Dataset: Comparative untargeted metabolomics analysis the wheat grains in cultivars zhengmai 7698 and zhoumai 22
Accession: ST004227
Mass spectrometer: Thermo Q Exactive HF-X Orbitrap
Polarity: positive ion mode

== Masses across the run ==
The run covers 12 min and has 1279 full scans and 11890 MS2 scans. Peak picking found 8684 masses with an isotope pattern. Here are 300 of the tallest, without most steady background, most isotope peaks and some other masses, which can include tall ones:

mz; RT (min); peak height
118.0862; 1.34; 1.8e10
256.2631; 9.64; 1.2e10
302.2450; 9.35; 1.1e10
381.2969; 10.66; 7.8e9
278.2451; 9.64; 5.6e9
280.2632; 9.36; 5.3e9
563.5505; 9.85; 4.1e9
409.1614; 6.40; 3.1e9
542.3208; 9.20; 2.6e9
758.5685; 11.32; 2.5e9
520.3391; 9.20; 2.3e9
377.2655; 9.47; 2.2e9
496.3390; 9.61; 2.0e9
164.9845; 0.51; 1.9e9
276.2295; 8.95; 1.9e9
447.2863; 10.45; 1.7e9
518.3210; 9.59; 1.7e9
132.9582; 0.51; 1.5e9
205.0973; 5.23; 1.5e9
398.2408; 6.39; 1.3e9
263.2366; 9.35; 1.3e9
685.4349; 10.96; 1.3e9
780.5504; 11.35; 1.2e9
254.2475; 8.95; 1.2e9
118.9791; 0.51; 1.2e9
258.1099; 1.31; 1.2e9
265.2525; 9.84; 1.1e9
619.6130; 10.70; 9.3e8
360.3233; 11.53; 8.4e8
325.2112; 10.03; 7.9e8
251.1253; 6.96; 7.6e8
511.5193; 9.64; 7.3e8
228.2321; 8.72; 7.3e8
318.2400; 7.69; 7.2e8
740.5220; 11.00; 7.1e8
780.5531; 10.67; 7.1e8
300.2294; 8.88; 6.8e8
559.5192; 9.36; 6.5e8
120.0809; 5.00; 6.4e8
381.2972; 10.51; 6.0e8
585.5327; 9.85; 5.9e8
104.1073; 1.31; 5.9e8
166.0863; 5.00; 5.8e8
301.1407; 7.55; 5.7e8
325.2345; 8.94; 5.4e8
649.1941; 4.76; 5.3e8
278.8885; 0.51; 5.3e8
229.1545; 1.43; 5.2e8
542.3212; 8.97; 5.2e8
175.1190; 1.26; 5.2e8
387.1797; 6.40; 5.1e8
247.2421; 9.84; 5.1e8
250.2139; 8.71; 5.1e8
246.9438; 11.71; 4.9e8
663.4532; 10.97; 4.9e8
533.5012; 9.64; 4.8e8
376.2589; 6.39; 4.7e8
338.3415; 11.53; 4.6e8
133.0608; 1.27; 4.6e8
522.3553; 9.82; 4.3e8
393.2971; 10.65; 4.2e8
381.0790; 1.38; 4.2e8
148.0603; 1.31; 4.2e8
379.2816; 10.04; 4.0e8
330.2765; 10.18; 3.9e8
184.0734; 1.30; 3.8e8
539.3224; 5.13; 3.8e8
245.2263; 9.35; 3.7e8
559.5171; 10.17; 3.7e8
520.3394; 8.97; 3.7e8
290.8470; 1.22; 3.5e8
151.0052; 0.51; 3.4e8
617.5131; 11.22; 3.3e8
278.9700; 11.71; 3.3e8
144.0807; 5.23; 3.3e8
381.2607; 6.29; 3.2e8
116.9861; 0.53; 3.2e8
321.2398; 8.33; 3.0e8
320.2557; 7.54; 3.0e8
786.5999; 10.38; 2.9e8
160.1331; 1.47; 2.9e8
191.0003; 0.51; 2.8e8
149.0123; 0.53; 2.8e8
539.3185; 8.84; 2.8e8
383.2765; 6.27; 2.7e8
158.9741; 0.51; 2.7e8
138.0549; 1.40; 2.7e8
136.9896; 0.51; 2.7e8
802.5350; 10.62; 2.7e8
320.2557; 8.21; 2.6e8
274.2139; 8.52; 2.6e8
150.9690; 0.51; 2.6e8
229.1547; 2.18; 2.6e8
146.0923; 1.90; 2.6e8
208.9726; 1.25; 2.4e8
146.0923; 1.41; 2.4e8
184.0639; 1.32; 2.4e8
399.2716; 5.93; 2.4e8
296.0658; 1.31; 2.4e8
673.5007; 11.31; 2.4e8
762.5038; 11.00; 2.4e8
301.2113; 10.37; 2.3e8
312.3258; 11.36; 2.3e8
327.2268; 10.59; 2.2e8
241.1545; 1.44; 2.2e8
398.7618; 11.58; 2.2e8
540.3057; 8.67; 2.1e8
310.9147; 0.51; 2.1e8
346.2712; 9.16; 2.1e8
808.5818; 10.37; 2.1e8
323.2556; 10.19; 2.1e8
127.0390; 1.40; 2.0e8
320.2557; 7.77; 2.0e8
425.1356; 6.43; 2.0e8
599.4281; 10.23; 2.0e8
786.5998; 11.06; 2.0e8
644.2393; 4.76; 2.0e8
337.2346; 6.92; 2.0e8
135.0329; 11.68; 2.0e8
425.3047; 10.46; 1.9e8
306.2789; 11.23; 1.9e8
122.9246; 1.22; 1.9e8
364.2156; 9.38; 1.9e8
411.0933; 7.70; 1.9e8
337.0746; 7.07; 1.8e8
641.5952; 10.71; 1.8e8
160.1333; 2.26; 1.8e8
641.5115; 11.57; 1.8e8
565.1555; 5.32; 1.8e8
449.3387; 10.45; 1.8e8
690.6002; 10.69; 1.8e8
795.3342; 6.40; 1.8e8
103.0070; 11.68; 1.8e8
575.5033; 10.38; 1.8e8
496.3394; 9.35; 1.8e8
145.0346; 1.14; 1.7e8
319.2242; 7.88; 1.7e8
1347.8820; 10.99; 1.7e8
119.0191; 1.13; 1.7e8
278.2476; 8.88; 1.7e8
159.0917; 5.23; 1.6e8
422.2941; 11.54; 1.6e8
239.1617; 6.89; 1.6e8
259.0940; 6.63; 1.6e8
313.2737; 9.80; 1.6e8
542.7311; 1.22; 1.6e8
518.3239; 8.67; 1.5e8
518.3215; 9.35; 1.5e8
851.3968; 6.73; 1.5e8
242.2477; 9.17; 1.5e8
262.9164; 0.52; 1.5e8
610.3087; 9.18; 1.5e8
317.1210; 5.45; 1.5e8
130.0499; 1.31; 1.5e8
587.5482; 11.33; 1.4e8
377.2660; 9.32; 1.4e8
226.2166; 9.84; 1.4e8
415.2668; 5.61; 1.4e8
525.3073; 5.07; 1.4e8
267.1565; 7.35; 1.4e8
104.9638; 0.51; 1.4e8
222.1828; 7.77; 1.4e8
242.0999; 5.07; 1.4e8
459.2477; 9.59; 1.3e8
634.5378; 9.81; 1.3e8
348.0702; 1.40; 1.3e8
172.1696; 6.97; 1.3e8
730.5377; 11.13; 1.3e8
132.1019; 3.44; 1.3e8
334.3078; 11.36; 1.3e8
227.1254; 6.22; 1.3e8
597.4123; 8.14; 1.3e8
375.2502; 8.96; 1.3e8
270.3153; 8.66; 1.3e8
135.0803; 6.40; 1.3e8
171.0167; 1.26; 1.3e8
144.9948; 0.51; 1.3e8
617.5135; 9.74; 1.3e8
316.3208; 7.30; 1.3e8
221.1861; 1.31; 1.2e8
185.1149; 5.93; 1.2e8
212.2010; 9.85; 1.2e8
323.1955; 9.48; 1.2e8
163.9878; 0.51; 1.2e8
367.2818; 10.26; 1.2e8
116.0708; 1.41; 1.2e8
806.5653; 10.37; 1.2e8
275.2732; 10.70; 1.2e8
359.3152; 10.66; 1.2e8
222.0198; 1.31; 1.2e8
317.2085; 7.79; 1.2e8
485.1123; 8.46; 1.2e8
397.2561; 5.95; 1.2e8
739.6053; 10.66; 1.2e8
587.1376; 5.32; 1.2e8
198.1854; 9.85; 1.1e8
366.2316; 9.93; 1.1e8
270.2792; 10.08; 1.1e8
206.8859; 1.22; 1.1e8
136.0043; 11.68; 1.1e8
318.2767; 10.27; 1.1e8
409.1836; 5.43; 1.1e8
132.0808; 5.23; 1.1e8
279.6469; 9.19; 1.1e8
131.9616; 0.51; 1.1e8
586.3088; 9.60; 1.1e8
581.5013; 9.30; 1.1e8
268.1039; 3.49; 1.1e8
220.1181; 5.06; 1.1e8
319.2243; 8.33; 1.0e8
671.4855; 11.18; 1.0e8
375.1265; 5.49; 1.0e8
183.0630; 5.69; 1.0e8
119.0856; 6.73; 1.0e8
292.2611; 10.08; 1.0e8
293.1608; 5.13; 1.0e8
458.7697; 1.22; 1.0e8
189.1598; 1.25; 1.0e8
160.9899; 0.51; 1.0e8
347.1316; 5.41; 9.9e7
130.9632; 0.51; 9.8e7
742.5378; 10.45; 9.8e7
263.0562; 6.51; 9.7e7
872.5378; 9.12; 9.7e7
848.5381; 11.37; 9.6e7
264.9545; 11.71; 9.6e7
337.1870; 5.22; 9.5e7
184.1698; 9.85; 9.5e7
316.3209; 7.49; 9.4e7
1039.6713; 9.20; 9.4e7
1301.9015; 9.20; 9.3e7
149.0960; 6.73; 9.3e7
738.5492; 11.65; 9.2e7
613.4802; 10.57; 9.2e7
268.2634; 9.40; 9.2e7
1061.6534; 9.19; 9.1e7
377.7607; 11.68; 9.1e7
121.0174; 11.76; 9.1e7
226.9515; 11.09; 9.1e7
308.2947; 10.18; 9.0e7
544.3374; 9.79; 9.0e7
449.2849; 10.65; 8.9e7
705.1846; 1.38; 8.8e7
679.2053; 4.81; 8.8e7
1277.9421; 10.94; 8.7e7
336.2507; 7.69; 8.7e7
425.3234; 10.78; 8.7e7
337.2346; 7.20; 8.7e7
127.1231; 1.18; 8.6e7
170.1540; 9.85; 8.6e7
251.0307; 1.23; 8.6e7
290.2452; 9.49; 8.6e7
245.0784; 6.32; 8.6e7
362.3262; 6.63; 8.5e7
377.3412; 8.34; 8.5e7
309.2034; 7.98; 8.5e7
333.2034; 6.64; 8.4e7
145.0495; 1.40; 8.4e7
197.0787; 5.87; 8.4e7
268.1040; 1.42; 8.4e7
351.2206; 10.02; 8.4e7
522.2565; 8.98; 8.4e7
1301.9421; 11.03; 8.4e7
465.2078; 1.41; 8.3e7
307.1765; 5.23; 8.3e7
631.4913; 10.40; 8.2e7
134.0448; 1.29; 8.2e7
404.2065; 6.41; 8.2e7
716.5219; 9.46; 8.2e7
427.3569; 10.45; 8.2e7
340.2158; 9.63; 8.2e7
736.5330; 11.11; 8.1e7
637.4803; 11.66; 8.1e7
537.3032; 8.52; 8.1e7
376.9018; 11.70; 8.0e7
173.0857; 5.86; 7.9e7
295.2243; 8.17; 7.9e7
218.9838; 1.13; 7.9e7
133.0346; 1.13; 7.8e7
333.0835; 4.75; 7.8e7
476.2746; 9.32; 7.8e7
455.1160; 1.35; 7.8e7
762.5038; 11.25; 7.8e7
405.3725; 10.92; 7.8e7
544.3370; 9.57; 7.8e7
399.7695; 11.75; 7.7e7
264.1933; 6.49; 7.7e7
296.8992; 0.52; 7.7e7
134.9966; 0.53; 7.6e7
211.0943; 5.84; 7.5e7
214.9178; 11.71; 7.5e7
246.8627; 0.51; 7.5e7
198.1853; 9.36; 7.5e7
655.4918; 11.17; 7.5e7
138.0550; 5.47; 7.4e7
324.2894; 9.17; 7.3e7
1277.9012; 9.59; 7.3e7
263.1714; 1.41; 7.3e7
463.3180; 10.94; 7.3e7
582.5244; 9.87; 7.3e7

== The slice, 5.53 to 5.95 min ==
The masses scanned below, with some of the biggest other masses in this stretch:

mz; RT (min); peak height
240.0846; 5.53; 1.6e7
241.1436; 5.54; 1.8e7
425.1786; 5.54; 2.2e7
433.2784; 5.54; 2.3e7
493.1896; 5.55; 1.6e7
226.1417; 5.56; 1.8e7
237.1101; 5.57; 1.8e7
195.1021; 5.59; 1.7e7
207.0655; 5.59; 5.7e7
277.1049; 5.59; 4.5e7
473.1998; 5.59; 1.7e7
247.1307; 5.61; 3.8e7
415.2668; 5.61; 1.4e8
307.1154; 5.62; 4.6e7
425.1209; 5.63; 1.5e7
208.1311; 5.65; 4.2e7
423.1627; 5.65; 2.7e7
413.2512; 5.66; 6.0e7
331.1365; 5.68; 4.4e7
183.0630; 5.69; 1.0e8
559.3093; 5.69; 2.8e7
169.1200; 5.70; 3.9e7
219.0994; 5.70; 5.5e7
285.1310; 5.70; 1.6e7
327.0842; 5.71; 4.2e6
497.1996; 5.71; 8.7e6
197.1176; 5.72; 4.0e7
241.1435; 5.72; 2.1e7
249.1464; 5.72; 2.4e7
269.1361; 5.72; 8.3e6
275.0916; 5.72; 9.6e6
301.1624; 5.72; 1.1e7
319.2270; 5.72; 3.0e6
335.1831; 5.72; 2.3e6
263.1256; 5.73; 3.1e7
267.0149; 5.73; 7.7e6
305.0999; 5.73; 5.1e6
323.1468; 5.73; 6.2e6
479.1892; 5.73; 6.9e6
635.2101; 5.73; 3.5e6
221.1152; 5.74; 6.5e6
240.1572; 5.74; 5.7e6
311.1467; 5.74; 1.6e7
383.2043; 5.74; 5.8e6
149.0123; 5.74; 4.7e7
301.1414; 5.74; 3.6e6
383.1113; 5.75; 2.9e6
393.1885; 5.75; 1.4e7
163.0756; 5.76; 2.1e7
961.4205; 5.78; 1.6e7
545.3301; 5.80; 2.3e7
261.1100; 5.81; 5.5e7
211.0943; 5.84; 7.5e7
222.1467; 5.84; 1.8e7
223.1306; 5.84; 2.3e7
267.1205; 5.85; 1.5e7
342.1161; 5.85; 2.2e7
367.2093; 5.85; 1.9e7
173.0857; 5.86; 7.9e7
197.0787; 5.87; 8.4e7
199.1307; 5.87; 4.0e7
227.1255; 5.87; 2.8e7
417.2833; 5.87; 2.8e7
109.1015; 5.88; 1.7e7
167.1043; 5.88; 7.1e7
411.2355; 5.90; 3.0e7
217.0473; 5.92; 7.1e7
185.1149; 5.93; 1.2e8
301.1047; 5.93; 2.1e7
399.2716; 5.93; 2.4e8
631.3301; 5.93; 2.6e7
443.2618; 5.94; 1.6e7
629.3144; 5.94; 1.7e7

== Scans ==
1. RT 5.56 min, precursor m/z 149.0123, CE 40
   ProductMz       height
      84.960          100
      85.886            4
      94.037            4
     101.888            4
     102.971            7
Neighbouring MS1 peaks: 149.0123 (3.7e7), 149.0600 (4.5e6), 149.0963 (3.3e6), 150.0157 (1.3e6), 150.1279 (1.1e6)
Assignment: Reads as inorganic or metal-containing ion. Estimated probability 0.65.

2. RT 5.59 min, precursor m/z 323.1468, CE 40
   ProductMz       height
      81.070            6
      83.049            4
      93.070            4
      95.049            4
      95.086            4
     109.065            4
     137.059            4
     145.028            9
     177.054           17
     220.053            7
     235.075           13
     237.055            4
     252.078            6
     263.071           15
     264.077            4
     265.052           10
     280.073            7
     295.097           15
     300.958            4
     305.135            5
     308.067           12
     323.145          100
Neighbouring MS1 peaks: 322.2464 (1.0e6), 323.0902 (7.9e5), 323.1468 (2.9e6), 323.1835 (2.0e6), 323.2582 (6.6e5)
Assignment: Fragments with one fitting formula: 95.086 C7H11+, 93.070 C7H9+, 83.049 C5H7O+, 81.070 C6H9+. The spectrum may be mixed.

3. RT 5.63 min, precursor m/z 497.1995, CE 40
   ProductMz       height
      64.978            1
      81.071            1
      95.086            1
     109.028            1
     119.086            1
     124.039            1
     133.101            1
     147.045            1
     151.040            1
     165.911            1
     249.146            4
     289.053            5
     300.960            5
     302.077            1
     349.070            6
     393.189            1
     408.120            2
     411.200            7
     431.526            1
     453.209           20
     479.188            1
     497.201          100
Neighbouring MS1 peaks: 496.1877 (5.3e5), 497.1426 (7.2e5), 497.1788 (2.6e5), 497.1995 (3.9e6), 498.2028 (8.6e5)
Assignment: Ion C22H34NaO11+, likely [M+Na]+ of C22H34O11; structure open. Estimated probability 0.95.
Peak formulas, by exact mass:
  m/z 497.201 C22H34NaO11+ precursor
  m/z 479.188 C22H32NaO10+ (H2O lost)
  m/z 453.209 C21H34NaO9+ (CO2 lost)
  m/z 411.200 C19H32NaO8+ (C3H2O3 lost)
  m/z 393.189 C19H30NaO7+
  m/z 289.053 C9H14NaO9+
  m/z 249.146 C13H22NaO3+
  m/z 151.040 C8H7O3+
  m/z 147.045 C9H7O2+
  m/z 133.101 C10H13+
  m/z 119.086 C9H11+
  m/z 109.028 C6H5O2+
  m/z 95.086 C7H11+
  m/z 81.071 C6H9+

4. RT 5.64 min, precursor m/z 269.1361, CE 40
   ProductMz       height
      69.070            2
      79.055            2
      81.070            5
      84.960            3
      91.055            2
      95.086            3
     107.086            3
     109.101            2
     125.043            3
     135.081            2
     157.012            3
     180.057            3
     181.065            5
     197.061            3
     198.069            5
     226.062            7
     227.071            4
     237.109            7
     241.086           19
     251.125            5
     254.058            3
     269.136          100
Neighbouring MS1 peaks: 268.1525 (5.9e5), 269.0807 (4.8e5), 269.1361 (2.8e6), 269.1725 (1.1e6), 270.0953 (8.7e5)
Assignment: Ion formula probably C12H22NaO5+. This ion alone may not settle the call. The spectrum may be mixed.

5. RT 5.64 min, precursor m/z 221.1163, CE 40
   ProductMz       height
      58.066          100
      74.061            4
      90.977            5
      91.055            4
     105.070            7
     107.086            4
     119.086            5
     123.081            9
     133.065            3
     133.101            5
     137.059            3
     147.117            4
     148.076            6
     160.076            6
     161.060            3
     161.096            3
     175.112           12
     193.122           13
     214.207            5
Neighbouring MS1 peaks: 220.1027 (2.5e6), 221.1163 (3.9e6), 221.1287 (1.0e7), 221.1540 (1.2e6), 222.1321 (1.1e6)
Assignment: Ion formula probably C13H17O3+. This ion alone may not settle the call. The spectrum may be mixed.

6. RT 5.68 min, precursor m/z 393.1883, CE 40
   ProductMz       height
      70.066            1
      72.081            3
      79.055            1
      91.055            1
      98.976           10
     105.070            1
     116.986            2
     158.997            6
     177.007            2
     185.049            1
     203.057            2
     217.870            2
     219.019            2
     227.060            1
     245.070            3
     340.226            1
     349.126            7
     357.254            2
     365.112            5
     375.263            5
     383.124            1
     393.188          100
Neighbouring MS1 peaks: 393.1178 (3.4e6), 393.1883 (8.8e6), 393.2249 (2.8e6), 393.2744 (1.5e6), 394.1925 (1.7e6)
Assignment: Fragments with one fitting formula: 105.070 C8H9+, 91.055 C7H7+, 79.055 C6H7+, 72.081 C4H10N+, 70.066 C4H8N+.

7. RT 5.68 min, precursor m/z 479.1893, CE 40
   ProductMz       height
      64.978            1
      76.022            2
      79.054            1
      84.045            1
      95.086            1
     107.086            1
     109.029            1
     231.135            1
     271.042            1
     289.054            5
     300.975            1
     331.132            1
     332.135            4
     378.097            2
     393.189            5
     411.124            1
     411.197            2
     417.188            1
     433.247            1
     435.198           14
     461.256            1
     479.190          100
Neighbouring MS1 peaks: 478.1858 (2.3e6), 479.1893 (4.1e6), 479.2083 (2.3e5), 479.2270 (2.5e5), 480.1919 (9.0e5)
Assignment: Ion C22H32NaO10+, likely [M+Na]+ of C22H32O10; structure open. Estimated probability 0.78.
Ranked candidates for C22H32O10 [M+Na]+:
  CC1=CC(=O)CC(C)(C)C1C=CC(C)OC1OC(COC(=O)CC(=O)O)C(O)C(O)C1O (in silico), p=13%
  other, p=87%
Peak formulas, by exact mass:
  m/z 479.190 C22H32NaO10+ precursor
  m/z 435.198 C21H32NaO8+ (CO2 lost)
  m/z 417.188 C21H30NaO7+ (CH2O3 lost)
  m/z 393.189 C19H30NaO7+ (C3H2O3 lost)
  m/z 289.054 C9H14NaO9+
  m/z 231.135 C13H20NaO2+
  m/z 109.029 C6H5O2+
  m/z 107.086 C8H11+
  m/z 95.086 C7H11+
  m/z 79.054 C6H7+

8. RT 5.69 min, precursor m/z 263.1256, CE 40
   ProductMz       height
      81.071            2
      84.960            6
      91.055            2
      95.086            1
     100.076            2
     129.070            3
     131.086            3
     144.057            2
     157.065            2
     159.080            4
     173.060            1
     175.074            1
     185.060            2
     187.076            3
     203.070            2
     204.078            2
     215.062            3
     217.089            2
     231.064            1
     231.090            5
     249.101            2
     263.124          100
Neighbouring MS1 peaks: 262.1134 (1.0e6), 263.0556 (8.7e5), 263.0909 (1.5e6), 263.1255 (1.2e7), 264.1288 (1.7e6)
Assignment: Fragments with one fitting formula: 100.076 C5H10NO+, 95.086 C7H11+, 91.055 C7H7+, 81.071 C6H9+.

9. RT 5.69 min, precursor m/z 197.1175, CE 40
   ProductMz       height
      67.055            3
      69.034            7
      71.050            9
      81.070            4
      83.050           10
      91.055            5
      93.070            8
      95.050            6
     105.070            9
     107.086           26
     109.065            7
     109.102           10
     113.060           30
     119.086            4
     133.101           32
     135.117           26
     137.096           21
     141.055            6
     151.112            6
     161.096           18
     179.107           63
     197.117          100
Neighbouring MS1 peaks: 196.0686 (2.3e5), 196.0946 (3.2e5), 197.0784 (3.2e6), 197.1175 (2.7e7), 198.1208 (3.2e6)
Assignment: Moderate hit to Loliolide, CC1(C)CC(O)CC2(C)OC(=O)C=C12; C11H16O3 as [M+H]+. The formula is firmer than the structure.
Peak formulas, by exact mass:
  m/z 197.117 C11H17O3+ precursor
  m/z 179.107 C11H15O2+ (H2O lost)
  m/z 161.096 C11H13O+ (2 H2O lost)
  m/z 151.112 C10H15O+ (CH2O2 lost)
  m/z 137.096 C9H13O+ (C2H4O2 lost)
  m/z 135.117 C10H15+ (CH2O3 lost)
  m/z 133.101 C10H13+ (CH2O2 + H2O lost)
  m/z 119.086 C9H11+ (C2H6O3 lost)
  m/z 113.060 C6H9O2+ (C5H8O lost)
  m/z 109.102 C8H13+ (C3H4O3 lost)
  m/z 109.065 C7H9O+ (C4H8O2 lost)
  m/z 107.086 C8H11+ (C3H6O3 lost)
  m/z 105.070 C8H9+ (C3H8O3 lost)
  m/z 95.050 C6H7O+
  m/z 93.070 C7H9+
  m/z 91.055 C7H7+
  m/z 83.050 C5H7O+
  m/z 81.070 C6H9+

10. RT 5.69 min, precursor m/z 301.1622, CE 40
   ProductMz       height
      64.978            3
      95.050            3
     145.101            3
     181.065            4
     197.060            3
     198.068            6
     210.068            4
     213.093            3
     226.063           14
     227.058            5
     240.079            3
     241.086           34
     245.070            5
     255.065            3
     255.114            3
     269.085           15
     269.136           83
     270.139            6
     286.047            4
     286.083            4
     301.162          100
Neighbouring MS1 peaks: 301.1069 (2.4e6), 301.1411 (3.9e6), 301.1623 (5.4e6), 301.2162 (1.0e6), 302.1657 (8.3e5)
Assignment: Ion formula probably C13H26NaO6+. This ion alone may not settle the call. Estimated probability 0.84. The spectrum may be mixed.
Peak formulas, by exact mass:
  m/z 301.162 C13H26NaO6+ precursor
  m/z 269.136 C12H22NaO5+ (CH4O lost)

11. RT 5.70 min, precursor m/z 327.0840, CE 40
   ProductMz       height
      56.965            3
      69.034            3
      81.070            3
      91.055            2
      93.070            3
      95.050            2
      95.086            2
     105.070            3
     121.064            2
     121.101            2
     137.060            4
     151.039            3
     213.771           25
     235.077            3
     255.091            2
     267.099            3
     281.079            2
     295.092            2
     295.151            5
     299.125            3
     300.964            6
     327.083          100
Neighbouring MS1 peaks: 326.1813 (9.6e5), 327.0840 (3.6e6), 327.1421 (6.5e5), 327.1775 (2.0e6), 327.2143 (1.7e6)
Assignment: Ion formula probably C16H16NaO6+. A better scan would help confirm this. The spectrum may be mixed.

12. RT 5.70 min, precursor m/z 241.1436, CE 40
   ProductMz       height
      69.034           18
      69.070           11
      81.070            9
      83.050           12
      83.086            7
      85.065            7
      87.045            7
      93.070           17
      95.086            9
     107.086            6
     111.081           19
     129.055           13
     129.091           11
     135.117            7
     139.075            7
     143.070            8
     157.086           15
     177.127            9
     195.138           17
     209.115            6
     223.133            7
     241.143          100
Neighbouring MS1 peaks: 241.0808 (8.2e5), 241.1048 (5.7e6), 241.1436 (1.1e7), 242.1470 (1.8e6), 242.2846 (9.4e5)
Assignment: Ion C13H21O4+, likely [M+H]+ of C13H20O4; structure open. Estimated probability 0.89.
Peak formulas, by exact mass:
  m/z 241.143 C13H21O4+ precursor
  m/z 223.133 C13H19O3+ (H2O lost)
  m/z 195.138 C12H19O2+ (CH2O2 lost)
  m/z 177.127 C12H17O+ (CH2O2 + H2O lost)
  m/z 157.086 C8H13O3+ (C5H8O lost)
  m/z 143.070 C7H11O3+ (C6H10O lost)
  m/z 139.075 C8H11O2+
  m/z 135.117 C10H15+
  m/z 129.091 C7H13O2+
  m/z 129.055 C6H9O3+
  m/z 111.081 C7H11O+
  m/z 107.086 C8H11+
  m/z 95.086 C7H11+
  m/z 93.070 C7H9+
  m/z 87.045 C4H7O2+
  m/z 85.065 C5H9O+
  m/z 83.086 C6H11+
  m/z 83.050 C5H7O+
  m/z 81.070 C6H9+
  m/z 69.070 C5H9+
  m/z 69.034 C4H5O+

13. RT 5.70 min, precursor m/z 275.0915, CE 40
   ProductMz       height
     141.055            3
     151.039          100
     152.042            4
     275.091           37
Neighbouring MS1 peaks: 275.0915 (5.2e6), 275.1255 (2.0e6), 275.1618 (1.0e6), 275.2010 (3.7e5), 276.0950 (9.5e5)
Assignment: Composition C15H15O5+; not identified further. Estimated probability 1.00.
Peak formulas, by exact mass:
  m/z 275.091 C15H15O5+ precursor
  m/z 151.039 C8H7O3+

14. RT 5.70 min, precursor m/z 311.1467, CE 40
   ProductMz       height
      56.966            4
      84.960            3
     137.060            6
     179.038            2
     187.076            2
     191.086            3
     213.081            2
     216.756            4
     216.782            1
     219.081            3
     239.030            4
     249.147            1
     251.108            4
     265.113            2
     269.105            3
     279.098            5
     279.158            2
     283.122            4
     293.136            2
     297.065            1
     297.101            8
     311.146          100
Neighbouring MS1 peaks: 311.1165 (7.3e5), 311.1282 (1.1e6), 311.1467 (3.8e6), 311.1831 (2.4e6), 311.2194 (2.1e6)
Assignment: Ion formula probably C14H24NaO6+. A better scan would help confirm this. The spectrum may be mixed.

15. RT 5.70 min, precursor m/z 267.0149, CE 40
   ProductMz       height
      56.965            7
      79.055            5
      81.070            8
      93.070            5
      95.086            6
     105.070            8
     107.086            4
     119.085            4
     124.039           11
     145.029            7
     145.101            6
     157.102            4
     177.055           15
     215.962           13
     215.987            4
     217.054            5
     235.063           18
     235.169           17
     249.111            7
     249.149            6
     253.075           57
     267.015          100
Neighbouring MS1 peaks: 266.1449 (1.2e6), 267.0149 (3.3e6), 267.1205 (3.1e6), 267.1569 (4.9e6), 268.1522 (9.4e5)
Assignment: Fragments with one fitting formula: 79.055 C6H7+. The spectrum may be mixed.

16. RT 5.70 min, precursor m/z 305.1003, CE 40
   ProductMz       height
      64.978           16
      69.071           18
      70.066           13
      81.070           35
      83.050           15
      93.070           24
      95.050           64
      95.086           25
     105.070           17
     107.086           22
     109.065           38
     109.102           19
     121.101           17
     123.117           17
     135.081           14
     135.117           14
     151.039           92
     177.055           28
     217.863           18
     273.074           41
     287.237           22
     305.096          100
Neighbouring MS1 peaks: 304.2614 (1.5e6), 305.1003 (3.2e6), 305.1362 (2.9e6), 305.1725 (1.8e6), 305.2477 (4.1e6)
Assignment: Neutral losses: CH4O to 273.074. Fragments with one fitting formula: 135.117 C10H15+, 135.081 C9H11O+, 123.117 C9H15+, 121.101 C9H13+, 109.102 C8H13+, 109.065 C7H9O+, 107.086 C8H11+, 105.070 C8H9+, 95.086 C7H11+, 95.050 C6H7O+, 93.070 C7H9+, 83.050 C5H7O+, 81.070 C6H9+, 70.066 C4H8N+, 69.071 C5H9+. The spectrum may be mixed.

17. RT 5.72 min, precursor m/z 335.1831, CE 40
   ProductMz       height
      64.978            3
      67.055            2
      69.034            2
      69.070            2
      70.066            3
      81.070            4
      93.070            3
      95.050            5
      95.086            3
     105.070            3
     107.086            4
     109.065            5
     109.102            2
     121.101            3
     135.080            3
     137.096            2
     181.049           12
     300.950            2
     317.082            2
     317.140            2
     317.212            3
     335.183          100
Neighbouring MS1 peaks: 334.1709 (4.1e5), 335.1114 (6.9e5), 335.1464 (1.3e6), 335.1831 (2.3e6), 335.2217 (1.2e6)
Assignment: Fragments with one fitting formula: 121.101 C9H13+, 109.102 C8H13+, 109.065 C7H9O+, 107.086 C8H11+, 105.070 C8H9+, 95.086 C7H11+, 95.050 C6H7O+, 93.070 C7H9+, 81.070 C6H9+, 70.066 C4H8N+, 69.070 C5H9+, 69.034 C4H5O+, 67.055 C5H7+. The spectrum may be mixed.

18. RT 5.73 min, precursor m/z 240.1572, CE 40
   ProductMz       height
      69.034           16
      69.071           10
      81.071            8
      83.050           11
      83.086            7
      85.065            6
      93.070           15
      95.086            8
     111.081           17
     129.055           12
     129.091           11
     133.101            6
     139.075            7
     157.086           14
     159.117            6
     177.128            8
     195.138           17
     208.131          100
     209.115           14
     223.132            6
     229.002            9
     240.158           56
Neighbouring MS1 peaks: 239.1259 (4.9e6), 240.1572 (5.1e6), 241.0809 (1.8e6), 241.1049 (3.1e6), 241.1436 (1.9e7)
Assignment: Ion formula probably C11H23NNaO3+. This ion alone may not settle the call. Estimated probability 0.90.
Peak formulas, by exact mass:
  m/z 240.158 C11H23NNaO3+ precursor
  m/z 223.132 C11H20NaO3+ (NH3 lost)
  m/z 209.115 C10H18NaO3+ (CH5N lost)
  m/z 208.131 C10H19NNaO2+ (CH4O lost)
  m/z 157.086 C8H13O3+
  m/z 139.075 C8H11O2+
  m/z 133.101 C10H13+
  m/z 129.091 C7H13O2+
  m/z 129.055 C6H9O3+
  m/z 111.081 C7H11O+
  m/z 95.086 C7H11+
  m/z 93.070 C7H9+
  m/z 85.065 C5H9O+
  m/z 83.086 C6H11+
  m/z 83.050 C5H7O+
  m/z 81.071 C6H9+
  m/z 69.071 C5H9+
  m/z 69.034 C4H5O+

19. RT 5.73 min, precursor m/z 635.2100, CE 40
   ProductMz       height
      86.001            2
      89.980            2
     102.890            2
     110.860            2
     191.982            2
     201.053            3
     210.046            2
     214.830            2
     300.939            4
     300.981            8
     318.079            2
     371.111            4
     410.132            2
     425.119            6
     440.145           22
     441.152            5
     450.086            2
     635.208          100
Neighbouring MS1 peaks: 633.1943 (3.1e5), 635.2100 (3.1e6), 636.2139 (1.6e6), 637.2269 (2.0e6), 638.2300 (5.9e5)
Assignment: Ion C32H36NaO12+, likely [M+Na]+ of C32H36O12; structure open. Estimated probability 0.92.
Peak formulas, by exact mass:
  m/z 635.208 C32H36NaO12+ precursor
  m/z 441.152 C22H26NaO8+
  m/z 440.145 C22H25NaO8+•
  m/z 371.111 C18H20NaO7+
  m/z 300.981 C8H6NaO11+
  m/z 201.053 C10H10NaO3+

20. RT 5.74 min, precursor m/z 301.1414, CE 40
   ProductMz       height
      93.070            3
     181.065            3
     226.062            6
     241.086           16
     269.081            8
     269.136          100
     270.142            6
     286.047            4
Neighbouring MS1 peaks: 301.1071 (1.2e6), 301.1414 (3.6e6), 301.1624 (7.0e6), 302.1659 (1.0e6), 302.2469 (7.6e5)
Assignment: Ion formula probably C16H22NaO4+. A better scan would help confirm this. The spectrum may be mixed.

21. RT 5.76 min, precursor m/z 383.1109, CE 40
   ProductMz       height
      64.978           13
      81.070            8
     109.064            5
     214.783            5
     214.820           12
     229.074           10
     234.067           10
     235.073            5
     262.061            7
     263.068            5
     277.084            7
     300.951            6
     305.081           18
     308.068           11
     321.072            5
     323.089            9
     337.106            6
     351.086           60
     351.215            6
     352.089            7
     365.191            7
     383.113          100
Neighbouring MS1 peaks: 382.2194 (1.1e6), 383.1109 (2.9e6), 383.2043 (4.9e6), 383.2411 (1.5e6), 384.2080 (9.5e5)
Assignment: Ion formula probably C21H19O7+. Estimated probability 0.74. The spectrum may be mixed.
Peak formulas, by exact mass:
  m/z 383.113 C21H19O7+ precursor
  m/z 351.086 C20H15O6+ (CH4O lost)
  m/z 308.068 C18H12O5+•
  m/z 305.081 C19H13O4+ (C2H6O3 lost)
  m/z 109.064 C7H9O+
  m/z 81.070 C6H9+

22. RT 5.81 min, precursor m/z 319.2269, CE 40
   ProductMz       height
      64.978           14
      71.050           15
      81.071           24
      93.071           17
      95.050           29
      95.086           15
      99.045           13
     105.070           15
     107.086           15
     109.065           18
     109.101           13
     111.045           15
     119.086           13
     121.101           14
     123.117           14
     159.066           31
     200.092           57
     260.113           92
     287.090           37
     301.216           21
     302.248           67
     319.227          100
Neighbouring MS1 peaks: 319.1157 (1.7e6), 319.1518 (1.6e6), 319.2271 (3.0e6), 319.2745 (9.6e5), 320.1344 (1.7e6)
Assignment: Composition C20H31O3+; not identified further. The spectrum may be mixed.

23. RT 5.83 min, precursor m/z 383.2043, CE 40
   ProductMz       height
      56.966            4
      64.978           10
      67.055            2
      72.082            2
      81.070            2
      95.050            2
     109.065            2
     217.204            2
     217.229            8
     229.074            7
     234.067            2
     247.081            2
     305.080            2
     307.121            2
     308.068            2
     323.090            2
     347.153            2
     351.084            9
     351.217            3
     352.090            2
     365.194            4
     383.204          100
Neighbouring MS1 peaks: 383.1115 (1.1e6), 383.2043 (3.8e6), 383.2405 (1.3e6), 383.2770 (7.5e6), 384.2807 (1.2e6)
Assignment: Ion formula probably C18H32NaO7+. This ion alone may not settle the call. The spectrum may be mixed.

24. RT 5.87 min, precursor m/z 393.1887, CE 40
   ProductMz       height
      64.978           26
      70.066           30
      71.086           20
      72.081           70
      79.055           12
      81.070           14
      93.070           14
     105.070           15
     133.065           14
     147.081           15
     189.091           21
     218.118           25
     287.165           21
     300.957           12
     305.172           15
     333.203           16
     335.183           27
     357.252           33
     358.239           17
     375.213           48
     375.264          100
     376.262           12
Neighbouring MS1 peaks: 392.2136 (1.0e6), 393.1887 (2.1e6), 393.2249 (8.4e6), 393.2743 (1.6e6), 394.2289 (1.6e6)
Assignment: Fragments with one fitting formula: 105.070 C8H9+, 93.070 C7H9+, 81.070 C6H9+, 79.055 C6H7+, 72.081 C4H10N+, 71.086 C5H11+, 70.066 C4H8N+. The spectrum may be mixed.

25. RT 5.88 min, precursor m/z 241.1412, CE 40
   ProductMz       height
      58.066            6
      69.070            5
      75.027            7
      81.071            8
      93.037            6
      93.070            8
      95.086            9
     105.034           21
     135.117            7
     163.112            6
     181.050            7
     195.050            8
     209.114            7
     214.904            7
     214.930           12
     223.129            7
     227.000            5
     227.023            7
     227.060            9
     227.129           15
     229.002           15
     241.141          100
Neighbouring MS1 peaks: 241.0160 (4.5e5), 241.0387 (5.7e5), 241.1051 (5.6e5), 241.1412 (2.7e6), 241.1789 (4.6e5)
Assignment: Ion formula probably C11H22NaO4+. A better scan would help confirm this. The spectrum may be mixed.

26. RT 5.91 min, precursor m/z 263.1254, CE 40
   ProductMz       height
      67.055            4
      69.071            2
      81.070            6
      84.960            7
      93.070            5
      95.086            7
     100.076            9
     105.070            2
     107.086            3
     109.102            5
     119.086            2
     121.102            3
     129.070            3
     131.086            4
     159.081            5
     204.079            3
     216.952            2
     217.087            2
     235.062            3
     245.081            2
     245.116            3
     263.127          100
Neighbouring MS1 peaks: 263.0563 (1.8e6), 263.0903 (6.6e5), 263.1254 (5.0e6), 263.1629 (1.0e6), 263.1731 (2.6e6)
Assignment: This mass peaks at the same time as that of scan 12, and the two masses fit one molecule, C13H20O4, as [M+H]+ there and [M+Na]+ here. The ion is then C13H20NaO4+.
Peak formulas, by exact mass:
  m/z 263.127 C13H20NaO4+ precursor
  m/z 245.116 C13H18NaO3+ (H2O lost)
  m/z 159.081 C11H11O+
  m/z 131.086 C10H11+
  m/z 129.070 C10H9+
  m/z 121.102 C9H13+
  m/z 119.086 C9H11+
  m/z 109.102 C8H13+
  m/z 107.086 C8H11+
  m/z 105.070 C8H9+
  m/z 95.086 C7H11+
  m/z 93.070 C7H9+
  m/z 81.070 C6H9+
  m/z 69.071 C5H9+
  m/z 67.055 C5H7+

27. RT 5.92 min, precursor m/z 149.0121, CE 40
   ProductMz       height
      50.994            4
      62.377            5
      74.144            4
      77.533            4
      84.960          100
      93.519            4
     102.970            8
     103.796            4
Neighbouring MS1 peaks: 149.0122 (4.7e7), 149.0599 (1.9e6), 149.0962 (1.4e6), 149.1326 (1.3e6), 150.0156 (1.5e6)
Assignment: Reads as calcium adduct ion (CaC3H9O4+). A better scan would help confirm this. Estimated probability 0.94.

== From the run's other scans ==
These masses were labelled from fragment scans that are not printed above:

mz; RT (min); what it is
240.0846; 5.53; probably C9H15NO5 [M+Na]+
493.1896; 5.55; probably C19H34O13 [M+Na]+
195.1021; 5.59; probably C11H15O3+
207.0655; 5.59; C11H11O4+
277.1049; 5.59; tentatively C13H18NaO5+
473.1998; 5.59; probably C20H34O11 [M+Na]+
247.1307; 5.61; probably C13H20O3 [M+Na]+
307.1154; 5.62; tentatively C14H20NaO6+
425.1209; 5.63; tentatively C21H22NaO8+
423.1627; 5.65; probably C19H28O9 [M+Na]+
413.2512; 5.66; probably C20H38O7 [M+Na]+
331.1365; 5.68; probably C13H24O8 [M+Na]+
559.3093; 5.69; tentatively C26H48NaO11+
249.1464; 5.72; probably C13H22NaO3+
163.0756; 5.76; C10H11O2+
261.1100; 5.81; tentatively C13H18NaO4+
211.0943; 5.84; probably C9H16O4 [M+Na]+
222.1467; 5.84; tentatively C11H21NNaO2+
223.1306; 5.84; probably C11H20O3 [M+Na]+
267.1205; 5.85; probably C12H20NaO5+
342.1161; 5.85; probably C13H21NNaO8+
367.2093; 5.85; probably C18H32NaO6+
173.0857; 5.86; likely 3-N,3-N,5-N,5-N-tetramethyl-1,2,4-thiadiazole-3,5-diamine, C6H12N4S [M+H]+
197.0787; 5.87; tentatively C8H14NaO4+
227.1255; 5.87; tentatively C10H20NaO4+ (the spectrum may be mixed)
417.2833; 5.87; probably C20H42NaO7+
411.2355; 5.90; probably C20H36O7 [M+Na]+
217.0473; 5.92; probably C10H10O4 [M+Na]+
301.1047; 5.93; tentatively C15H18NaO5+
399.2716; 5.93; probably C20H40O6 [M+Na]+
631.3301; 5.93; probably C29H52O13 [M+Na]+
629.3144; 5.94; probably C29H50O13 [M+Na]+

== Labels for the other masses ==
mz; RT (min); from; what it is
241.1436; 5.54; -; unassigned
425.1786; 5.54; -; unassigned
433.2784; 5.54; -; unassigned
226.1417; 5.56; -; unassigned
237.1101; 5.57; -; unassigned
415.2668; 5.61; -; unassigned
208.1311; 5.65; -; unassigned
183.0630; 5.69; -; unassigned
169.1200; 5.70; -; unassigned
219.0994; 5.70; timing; probably [M+Na]+ of the molecule that gives 197.1176 (tentatively Loliolide or an isomer)
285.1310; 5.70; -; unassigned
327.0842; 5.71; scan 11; tentatively C16H16NaO6+ (the spectrum may be mixed)
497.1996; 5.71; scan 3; probably C22H34O11 [M+Na]+
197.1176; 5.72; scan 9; tentatively Loliolide or an isomer, C11H16O3 [M+H]+
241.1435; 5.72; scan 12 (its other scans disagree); probably C13H20O4 [M+H]+
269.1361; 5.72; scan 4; tentatively C12H22NaO5+ (the spectrum may be mixed)
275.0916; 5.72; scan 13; C15H15O5+
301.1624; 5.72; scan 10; tentatively C13H26NaO6+ (the spectrum may be mixed)
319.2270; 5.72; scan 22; probably C20H31O3+ (the spectrum may be mixed)
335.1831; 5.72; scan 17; unassigned
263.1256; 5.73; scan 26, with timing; probably [M+Na]+ of the molecule that gives 241.1435 (C13H20O4)
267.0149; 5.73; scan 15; unassigned
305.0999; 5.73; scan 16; unassigned
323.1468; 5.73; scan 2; unassigned
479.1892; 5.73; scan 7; probably C22H32O10 [M+Na]+
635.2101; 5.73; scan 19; probably C32H36O12 [M+Na]+
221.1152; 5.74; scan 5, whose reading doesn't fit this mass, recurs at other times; unassigned (perhaps background, or a peak's tail)
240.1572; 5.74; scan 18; tentatively C11H23NNaO3+
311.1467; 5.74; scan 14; tentatively C14H24NaO6+ (the spectrum may be mixed)
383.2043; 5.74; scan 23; tentatively C18H32NaO7+ (the spectrum may be mixed)
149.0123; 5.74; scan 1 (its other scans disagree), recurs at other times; probably an inorganic or metal-containing ion (perhaps background, or a peak's tail)
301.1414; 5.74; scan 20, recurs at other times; tentatively C16H22NaO4+ (the spectrum may be mixed) (perhaps background, or a peak's tail)
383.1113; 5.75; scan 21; tentatively C21H19O7+ (the spectrum may be mixed)
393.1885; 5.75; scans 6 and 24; unassigned
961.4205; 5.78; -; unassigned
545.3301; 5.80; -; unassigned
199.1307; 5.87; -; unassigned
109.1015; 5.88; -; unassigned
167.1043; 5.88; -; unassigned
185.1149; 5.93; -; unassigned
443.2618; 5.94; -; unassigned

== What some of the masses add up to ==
- At 5.72 min, 2 masses probably come from one molecule, tentatively Loliolide or an isomer (C11H16O3): 197.1176 [M+H]+ and 219.0994 [M+Na]+.
- At 5.72 min, 2 masses probably come from one molecule, C13H20O4: 241.1435 [M+H]+ and 263.1256 [M+Na]+.